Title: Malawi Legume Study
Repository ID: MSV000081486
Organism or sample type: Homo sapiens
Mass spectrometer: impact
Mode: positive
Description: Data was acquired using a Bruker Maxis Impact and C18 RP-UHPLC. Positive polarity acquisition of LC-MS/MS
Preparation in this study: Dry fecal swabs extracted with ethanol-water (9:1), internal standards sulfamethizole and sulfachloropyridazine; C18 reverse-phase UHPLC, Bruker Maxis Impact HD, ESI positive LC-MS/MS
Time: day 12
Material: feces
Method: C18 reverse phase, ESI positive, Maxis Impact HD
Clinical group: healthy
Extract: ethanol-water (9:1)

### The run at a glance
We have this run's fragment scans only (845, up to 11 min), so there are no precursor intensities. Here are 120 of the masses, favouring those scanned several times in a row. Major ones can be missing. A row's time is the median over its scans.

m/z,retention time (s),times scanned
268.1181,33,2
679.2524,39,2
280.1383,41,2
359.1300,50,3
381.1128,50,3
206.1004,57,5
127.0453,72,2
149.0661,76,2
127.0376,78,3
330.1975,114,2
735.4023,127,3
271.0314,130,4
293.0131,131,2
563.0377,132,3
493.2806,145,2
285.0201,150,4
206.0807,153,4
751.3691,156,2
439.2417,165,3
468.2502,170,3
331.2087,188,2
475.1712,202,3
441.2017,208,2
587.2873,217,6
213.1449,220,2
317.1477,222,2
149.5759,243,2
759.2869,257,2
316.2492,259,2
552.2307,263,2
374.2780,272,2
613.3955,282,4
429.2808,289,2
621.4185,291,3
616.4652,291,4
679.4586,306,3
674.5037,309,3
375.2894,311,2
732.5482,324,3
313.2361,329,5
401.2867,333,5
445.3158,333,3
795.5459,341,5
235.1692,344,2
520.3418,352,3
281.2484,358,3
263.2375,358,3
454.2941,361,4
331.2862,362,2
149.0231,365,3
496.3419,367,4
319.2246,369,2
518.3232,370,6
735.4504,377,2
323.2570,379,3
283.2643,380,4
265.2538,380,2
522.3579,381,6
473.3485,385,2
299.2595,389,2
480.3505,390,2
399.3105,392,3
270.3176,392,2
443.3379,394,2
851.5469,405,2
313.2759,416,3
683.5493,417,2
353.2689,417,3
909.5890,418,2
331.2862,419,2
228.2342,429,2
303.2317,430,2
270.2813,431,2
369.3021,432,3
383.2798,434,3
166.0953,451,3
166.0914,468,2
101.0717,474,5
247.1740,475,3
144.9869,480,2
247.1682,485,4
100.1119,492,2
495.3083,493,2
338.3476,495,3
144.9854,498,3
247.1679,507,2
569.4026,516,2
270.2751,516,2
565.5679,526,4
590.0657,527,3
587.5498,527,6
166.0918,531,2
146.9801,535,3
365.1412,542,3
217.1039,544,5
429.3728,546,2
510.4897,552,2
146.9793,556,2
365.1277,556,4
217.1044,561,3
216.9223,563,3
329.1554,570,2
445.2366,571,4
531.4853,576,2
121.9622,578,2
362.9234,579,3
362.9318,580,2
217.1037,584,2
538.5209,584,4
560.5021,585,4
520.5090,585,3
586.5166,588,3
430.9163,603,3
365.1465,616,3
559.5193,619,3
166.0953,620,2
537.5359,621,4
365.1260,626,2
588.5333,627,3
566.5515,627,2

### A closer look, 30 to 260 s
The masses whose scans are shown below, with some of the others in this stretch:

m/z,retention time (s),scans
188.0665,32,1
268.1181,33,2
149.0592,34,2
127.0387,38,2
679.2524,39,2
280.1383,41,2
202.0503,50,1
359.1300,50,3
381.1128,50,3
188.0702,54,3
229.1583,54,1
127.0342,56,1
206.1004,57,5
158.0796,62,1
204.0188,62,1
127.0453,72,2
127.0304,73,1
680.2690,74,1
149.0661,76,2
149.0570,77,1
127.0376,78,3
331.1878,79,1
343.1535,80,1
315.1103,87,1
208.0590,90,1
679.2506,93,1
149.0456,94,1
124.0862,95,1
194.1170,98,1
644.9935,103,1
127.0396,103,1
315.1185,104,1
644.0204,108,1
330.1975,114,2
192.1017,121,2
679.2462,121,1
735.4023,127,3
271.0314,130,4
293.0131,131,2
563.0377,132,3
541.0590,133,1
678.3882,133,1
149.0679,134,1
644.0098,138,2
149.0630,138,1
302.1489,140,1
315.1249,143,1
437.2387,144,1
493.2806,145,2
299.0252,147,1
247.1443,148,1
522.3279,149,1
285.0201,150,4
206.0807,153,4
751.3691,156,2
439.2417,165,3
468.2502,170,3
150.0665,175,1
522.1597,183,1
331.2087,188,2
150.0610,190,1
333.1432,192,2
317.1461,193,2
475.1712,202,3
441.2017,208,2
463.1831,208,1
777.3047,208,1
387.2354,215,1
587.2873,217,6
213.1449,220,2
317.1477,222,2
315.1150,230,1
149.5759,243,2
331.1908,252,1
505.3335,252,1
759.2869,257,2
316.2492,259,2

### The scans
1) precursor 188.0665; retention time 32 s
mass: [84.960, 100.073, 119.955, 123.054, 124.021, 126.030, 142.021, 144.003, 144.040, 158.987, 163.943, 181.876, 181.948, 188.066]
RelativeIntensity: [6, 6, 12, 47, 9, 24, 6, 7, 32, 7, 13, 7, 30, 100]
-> Tentative composition C6H10N3O4+. A better scan would help confirm this.

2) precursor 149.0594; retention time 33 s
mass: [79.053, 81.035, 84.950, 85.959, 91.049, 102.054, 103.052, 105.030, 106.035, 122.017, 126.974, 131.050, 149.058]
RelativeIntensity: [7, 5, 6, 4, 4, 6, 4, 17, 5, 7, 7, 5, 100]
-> C9H9O2+; most likely C9H8O2 as [M+H]+. No structure assigned.

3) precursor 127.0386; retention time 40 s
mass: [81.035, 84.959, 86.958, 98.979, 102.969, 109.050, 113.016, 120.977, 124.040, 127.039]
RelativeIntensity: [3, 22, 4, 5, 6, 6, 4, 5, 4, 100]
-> Tentative composition C6H7O3+. A better scan would help confirm this.

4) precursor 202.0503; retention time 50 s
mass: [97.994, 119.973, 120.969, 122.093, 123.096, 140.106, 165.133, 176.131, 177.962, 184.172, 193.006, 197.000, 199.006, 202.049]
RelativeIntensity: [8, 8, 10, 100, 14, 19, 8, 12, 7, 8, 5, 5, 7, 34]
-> Likely Cyclamate, O=S(=O)(O)NC1CCCCC1 (C6H13NO3S, [M+Na]+). (p = 0.73). Likely class: Organic sulfuric acids and derivatives. A better scan would help confirm this.
Chance of each structure for C6H13NO3S [M+Na]+: 0.73 Cyclamate, O=S(=O)(O)NC1CCCCC1; 0.27 something else
Peak assignments: m/z 122.093 C6H13NNa+; m/z 202.049 precursor

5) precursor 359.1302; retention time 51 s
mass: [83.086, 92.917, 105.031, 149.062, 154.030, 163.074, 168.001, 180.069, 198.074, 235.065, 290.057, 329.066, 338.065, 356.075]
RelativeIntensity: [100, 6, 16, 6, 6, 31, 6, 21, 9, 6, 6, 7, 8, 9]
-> Appears at about the same time as scan 4, and together they fit one molecule, C6H13NO3S, as [M+Na]+ there and [2M+H]+ here. The ion is then C12H27N2O6S2+.
Peak assignments: m/z 83.086 C6H11+; m/z 149.062 C6H13O2S+; m/z 180.069 C6H14NO3S+; m/z 235.065 C9H15O5S+

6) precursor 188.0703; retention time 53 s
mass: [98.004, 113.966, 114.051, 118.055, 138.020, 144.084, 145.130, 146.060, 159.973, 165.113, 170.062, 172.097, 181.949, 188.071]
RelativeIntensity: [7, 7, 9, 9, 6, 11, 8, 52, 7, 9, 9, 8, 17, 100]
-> The ion is C11H10NO2+.

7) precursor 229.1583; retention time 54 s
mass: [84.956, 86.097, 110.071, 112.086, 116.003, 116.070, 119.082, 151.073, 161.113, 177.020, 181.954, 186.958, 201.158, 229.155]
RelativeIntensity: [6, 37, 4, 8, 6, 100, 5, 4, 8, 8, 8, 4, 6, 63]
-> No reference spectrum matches. No formula scored well.

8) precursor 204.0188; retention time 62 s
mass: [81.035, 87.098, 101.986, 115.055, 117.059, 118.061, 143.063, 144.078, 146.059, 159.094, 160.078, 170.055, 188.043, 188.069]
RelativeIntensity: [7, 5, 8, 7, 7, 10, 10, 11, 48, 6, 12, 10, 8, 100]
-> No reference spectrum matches. No formula scored well.

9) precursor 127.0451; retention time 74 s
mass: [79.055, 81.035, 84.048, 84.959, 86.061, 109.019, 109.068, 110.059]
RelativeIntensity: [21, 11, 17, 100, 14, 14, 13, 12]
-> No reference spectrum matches. No formula scored well. By mass alone: 79.055 C6H7+.

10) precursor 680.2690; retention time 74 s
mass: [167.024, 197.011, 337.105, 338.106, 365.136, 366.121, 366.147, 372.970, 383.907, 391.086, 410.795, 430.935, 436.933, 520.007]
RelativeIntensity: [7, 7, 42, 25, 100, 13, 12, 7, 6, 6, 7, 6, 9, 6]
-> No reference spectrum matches. Tentative formulas, best first: C36H42NO12+, score 0.14.

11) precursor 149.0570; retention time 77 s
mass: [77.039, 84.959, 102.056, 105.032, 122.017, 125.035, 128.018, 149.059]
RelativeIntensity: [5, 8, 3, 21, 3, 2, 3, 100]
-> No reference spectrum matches. No formula scored well. By mass alone: 102.056 C4H8NO2+.

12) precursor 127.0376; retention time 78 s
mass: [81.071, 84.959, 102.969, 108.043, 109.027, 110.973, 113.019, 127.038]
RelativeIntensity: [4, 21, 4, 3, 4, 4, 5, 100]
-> Reads as inorganic or metal-containing ion. (p = 0.80)

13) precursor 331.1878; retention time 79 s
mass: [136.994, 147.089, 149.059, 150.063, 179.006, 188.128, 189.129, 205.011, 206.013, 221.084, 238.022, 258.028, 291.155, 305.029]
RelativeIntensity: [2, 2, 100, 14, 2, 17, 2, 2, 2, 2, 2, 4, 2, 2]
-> Tentatively 2-(2-heptoxyethoxy)ethyl benzoate, CCCCCCCOCCOCCOC(=O)c1ccccc1 (C18H28O4, [M+Na]+). A better scan would help confirm this. (p = 0.52).
Chance of each structure for C18H28O4 [M+Na]+: 0.52 2-(2-heptoxyethoxy)ethyl benzoate, CCCCCCCOCCOCCOC(=O)c1ccccc1; 0.48 something else
Peak assignments: m/z 149.059 C9H9O2+

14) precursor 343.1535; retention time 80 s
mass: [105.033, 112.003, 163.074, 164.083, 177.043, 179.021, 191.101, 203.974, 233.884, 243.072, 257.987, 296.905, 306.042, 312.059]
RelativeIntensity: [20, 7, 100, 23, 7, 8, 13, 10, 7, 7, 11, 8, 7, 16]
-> Likely Di(propylene glycol) dibenzoate, CC(COCC(C)OC(=O)c1ccccc1)OC(=O)c1ccccc1 (C20H22O5, [M+H]+). (p = 0.71).
Chance of each structure for C20H22O5 [M+H]+: 0.71 Di(propylene glycol) dibenzoate, CC(COCC(C)OC(=O)c1ccccc1)OC(=O)c1ccccc1; 0.11 2-(2-benzoyloxypropoxy)propyl benzoate, CC(COC(=O)c1ccccc1)OCC(C)OC(=O)c1ccccc1; 0.18 something else
Peak assignments: m/z 105.033 C7H5O+ benzoyl; m/z 163.074 C10H11O2+

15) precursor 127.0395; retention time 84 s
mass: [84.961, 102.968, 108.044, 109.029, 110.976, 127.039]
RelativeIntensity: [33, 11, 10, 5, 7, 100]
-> Tentative composition C6H7O3+.

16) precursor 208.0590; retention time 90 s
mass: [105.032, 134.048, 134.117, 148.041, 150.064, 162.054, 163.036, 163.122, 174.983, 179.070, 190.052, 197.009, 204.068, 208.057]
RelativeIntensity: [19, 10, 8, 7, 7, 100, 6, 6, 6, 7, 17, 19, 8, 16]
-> Tentative composition C10H10NO4+. A better scan would help confirm this.

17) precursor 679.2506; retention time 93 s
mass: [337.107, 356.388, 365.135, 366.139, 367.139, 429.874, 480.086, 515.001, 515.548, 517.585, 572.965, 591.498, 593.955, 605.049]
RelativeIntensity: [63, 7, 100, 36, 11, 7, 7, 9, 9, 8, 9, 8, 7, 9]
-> Tentative composition C35H35N8O5S+. A better scan would help confirm this. (p = 0.65).
Chance of each structure for C35H34N8O5S [M+H]+: 0.13 [C-]#[N+]C(=Cc1cc2c(s1)-c1ccc(N(C)CCOC(=O)NCc3ccc(COc4nc(N)nc5nc[nH]c45)cc3)cc1C2(C)C)C(=O)OC; 0.08 COC(=O)C(C#N)=Cc1cc2c(s1)-c1ccc(N(C)CCOC(=O)NCc3ccc(COc4nc(N)nc5nc[nH]c45)cc3)cc1C2(C)C; 0.79 something else
Peak assignments: m/z 480.086 C24H14N7O3S+

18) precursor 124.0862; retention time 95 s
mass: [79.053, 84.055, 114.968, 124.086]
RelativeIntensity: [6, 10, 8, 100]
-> Tentative composition C6H10N3+. Possibly formed in the source.

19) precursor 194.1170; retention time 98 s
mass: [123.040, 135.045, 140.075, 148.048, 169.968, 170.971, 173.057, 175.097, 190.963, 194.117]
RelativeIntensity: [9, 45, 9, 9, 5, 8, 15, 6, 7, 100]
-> Tentative composition C11H16NO2+.

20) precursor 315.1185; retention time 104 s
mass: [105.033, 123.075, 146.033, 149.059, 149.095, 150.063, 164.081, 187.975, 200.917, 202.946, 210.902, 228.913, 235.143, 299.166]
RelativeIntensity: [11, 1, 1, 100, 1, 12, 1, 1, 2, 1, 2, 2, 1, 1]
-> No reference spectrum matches. Tentative formulas, best first: C13H19N2O7+, score 0.25.

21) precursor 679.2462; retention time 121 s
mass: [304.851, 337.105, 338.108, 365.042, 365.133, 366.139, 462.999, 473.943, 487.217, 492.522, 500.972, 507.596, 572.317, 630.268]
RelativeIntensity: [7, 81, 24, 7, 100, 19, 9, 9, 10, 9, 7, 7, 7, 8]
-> Tentative composition C35H35N8O5S+. (p = 0.56).
Chance of each structure for C35H34N8O5S [M+H]+: 0.21 [C-]#[N+]C(=Cc1cc2c(s1)-c1ccc(N(C)CCOC(=O)NCc3ccc(COc4nc(N)nc5nc[nH]c45)cc3)cc1C2(C)C)C(=O)OC; 0.07 COC(=O)C(C#N)=Cc1cc2c(s1)-c1ccc(N(C)CCOC(=O)NCc3ccc(COc4nc(N)nc5nc[nH]c45)cc3)cc1C2(C)C; 0.72 something else

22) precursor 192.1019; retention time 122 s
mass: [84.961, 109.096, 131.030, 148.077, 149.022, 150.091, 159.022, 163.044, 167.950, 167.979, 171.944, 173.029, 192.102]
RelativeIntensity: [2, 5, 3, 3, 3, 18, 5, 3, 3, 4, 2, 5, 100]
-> Tentative composition C11H14NO2+.

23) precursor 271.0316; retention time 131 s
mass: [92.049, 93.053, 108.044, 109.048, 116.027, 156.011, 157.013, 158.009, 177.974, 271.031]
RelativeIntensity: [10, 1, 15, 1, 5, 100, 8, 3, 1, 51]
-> [M+H]+ of sulfamethizole (C9H10N4O2S2); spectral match. Cc1nnc(NS(=O)(=O)c2ccc(N)cc2)s1. Belongs to Benzene and substituted derivatives.
Peak assignments: m/z 92.049 C6H6N+; m/z 108.044 C6H6NO+; m/z 116.027 C3H6N3S+; m/z 156.011 C6H6NO2S+; m/z 158.009 C6H8NS2+; m/z 271.031 precursor

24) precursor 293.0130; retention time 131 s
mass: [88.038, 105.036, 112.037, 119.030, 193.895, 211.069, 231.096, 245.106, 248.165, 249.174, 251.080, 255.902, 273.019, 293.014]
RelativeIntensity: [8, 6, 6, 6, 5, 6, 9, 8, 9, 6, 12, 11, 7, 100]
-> Elutes with scan 23, and the two masses fit one molecule, C9H10N4O2S2, as [M+H]+ there and [M+Na]+ here. That would make the ion C9H10N4NaO2S2+.

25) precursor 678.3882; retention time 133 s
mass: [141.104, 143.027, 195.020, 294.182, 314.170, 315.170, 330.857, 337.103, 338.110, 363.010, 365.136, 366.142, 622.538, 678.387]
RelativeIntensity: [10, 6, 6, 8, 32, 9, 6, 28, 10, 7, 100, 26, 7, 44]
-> C32H52N7O9+; most likely C32H51N7O9 as [M+H]+. No structure assigned. A better scan would help confirm this. (p = 0.74).
Chance of each structure for C32H51N7O9 [M+H]+: 0.14 CC(N)C(=O)N1CCCC1C(=O)N1CCCC1C(=O)NC(C(=O)N1CCCC1C(=O)N1CCCC1C(=O)NC(C(=O)O)C(C)O)C(C)C (in silico); 0.86 something else
Peak assignments: m/z 294.182 C15H24N3O3+; m/z 315.170 C18H23N2O3+; m/z 338.110 C13H16N5O6+; m/z 678.387 precursor

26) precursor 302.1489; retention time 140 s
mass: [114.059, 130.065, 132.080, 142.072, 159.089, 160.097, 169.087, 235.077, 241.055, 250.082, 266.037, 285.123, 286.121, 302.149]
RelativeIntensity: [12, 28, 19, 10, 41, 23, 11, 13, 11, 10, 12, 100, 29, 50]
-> Tentative composition C16H20N3O3+. (p = 0.55).
Chance of each structure for C16H19N3O3 [M+H]+: 0.15 trp-pro, NC(Cc1c[nH]c2ccccc12)C(=O)N1CCCC1C(=O)O; 0.85 something else
Peak assignments: m/z 130.065 C9H8N+; m/z 132.080 C9H10N+; m/z 160.097 C7H14NO3+; m/z 169.087 C9H13O3+; m/z 285.123 C16H17N2O3+; m/z 286.121 C15H16N3O3+; m/z 302.149 precursor

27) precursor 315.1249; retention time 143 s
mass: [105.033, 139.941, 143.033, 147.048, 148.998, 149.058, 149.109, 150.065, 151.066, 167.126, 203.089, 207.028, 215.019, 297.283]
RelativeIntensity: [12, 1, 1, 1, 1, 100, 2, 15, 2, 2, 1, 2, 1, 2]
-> Tentative composition C18H19O5+. A better scan would help confirm this.

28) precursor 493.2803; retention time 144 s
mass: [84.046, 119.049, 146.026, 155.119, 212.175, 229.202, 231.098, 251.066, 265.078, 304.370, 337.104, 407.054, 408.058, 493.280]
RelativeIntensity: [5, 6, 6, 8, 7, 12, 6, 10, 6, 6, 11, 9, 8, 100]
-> Tentative composition C28H37N4O4+. A better scan would help confirm this.

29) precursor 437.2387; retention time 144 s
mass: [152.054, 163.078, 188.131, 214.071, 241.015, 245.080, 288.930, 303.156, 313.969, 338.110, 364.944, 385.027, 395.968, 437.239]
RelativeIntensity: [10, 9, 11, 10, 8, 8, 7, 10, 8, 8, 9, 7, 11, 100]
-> Tentative composition C18H38NaO10+. This ion alone may not settle the call.

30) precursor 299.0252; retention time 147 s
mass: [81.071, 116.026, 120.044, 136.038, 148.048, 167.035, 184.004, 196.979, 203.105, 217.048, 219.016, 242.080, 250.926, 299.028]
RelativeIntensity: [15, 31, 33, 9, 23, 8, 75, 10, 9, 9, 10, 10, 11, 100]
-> C10H11N4O3S2+; most likely C10H10N4O3S2 as [M+H]+. No structure assigned. A better scan would help confirm this. (p = 0.79).
Chance of each structure for C10H10N4O3S2 [M+H]+: 0.11 Cc1nnc(NS(=O)(=O)c2ccc(NC=O)cc2)s1 (in silico); 0.04 4-[(5-methyl-1,3,4-thiadiazol-2-yl)sulfamoyl]benzamide, Cc1nnc(NS(=O)(=O)c2ccc(C(N)=O)cc2)s1; 0.85 something else
Peak assignments: m/z 81.071 C6H9+; m/z 116.026 C3H6N3S+; m/z 120.044 C7H6NO+; m/z 299.028 precursor

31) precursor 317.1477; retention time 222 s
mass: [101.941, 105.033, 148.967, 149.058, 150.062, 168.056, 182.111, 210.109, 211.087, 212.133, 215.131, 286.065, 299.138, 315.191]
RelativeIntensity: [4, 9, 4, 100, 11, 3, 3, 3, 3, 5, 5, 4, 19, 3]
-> The ion is C17H21N2O4+. A better scan would help confirm this.

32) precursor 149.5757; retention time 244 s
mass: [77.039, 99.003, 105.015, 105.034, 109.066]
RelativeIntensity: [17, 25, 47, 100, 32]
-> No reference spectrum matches. No formula scored well.

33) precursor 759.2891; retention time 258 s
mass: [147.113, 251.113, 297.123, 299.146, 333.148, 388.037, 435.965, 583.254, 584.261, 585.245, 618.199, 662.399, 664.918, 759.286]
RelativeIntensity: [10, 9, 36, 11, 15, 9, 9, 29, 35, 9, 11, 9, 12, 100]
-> C39H43N4O12+; most likely C39H42N4O12 as [M+H]+. No structure assigned. (p = 0.78). Likely class: Tetrapyrroles and derivatives. A better scan would help confirm this.
Peak assignments: m/z 147.113 C6H15N2O2+; m/z 297.123 C17H17N2O3+; m/z 299.146 C10H23N2O8+; m/z 618.199 C33H32NO11+; m/z 759.286 precursor

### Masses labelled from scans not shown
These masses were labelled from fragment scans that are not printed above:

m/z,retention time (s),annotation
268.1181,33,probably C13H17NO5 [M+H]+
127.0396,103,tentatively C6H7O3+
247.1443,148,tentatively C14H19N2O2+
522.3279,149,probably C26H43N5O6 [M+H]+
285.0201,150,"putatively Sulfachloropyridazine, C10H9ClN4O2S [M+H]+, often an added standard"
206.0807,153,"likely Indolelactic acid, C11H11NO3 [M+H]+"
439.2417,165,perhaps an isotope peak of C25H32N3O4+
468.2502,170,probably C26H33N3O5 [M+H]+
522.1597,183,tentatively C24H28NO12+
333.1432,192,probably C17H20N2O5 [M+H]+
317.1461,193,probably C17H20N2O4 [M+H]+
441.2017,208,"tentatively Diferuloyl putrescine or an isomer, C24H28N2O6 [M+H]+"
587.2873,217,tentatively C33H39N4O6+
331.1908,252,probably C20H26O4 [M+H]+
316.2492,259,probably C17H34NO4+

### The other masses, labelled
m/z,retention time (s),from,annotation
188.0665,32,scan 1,tentatively C6H10N3O4+
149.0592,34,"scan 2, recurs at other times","probably C9H8O2 [M+H]+ (perhaps background, or a peak's tail)"
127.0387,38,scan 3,tentatively C6H7O3+
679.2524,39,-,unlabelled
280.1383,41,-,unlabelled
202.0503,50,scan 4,"likely Cyclamate, C6H13NO3S [M+Na]+"
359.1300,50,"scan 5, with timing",probably [2M+H]+ of the molecule that gives 202.0503 (likely Cyclamate)
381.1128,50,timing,probably [2M+Na]+ of the molecule that gives 202.0503 (likely Cyclamate)
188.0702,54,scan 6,probably C11H10NO2+
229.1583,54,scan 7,unlabelled
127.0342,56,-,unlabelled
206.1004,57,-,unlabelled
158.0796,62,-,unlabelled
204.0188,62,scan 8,unlabelled
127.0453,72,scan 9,unlabelled
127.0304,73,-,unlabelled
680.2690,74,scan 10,unlabelled
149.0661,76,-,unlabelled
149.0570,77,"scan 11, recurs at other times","unlabelled (perhaps background, or a peak's tail)"
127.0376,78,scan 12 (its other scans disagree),probably an inorganic or metal-containing ion
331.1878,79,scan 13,"tentatively 2-(2-heptoxyethoxy)ethyl benzoate, C18H28O4 [M+Na]+, usually a lab contaminant"
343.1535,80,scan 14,"likely Di(propylene glycol) dibenzoate, C20H22O5 [M+H]+, usually a lab contaminant"
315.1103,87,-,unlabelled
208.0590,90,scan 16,tentatively C10H10NO4+
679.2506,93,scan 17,tentatively C35H35N8O5S+
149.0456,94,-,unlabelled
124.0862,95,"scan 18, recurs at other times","tentatively C6H10N3+ (perhaps background, or a peak's tail)"
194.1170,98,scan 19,tentatively C11H16NO2+
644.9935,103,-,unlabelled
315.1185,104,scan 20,unlabelled
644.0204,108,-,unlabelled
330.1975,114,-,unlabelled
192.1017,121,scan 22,tentatively C11H14NO2+
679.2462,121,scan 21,tentatively C35H35N8O5S+
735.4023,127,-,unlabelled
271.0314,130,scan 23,"putatively sulfamethizole, C9H10N4O2S2 [M+H]+, often an added standard"
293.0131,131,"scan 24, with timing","probably [M+Na]+ of the molecule that gives 271.0314 (putatively sulfamethizole), often an added standard"
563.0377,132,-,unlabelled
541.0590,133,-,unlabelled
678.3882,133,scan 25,probably C32H51N7O9 [M+H]+
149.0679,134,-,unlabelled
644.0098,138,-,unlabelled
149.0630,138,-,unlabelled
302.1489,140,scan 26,tentatively C16H20N3O3+
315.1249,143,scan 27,tentatively C18H19O5+
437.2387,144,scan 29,tentatively C18H38NaO10+
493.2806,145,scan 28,tentatively C28H37N4O4+
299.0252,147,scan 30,probably C10H10N4O3S2 [M+H]+
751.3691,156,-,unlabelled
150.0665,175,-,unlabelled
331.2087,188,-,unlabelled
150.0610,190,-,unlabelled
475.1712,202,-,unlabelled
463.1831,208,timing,probably [M+Na]+ of the molecule that gives 441.2017 (tentatively Diferuloyl putrescine or an isomer)
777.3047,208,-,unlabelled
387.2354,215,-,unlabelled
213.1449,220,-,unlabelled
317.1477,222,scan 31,probably C17H21N2O4+
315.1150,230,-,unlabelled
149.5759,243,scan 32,unlabelled
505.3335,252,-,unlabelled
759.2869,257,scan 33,probably C39H42N4O12 [M+H]+

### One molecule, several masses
- At 50 s, 3 masses probably come from one molecule, likely Cyclamate (C6H13NO3S): 202.0503 [M+Na]+, 359.1300 [2M+H]+ and 381.1128 [2M+Na]+.
- At 130 s, 2 masses probably come from one molecule, putatively sulfamethizole (C9H10N4O2S2), often an added standard: 271.0314 [M+H]+ and 293.0131 [M+Na]+.
- At 208 s, 2 masses probably come from one molecule, tentatively Diferuloyl putrescine or an isomer (C24H28N2O6): 441.2017 [M+H]+ and 463.1831 [M+Na]+.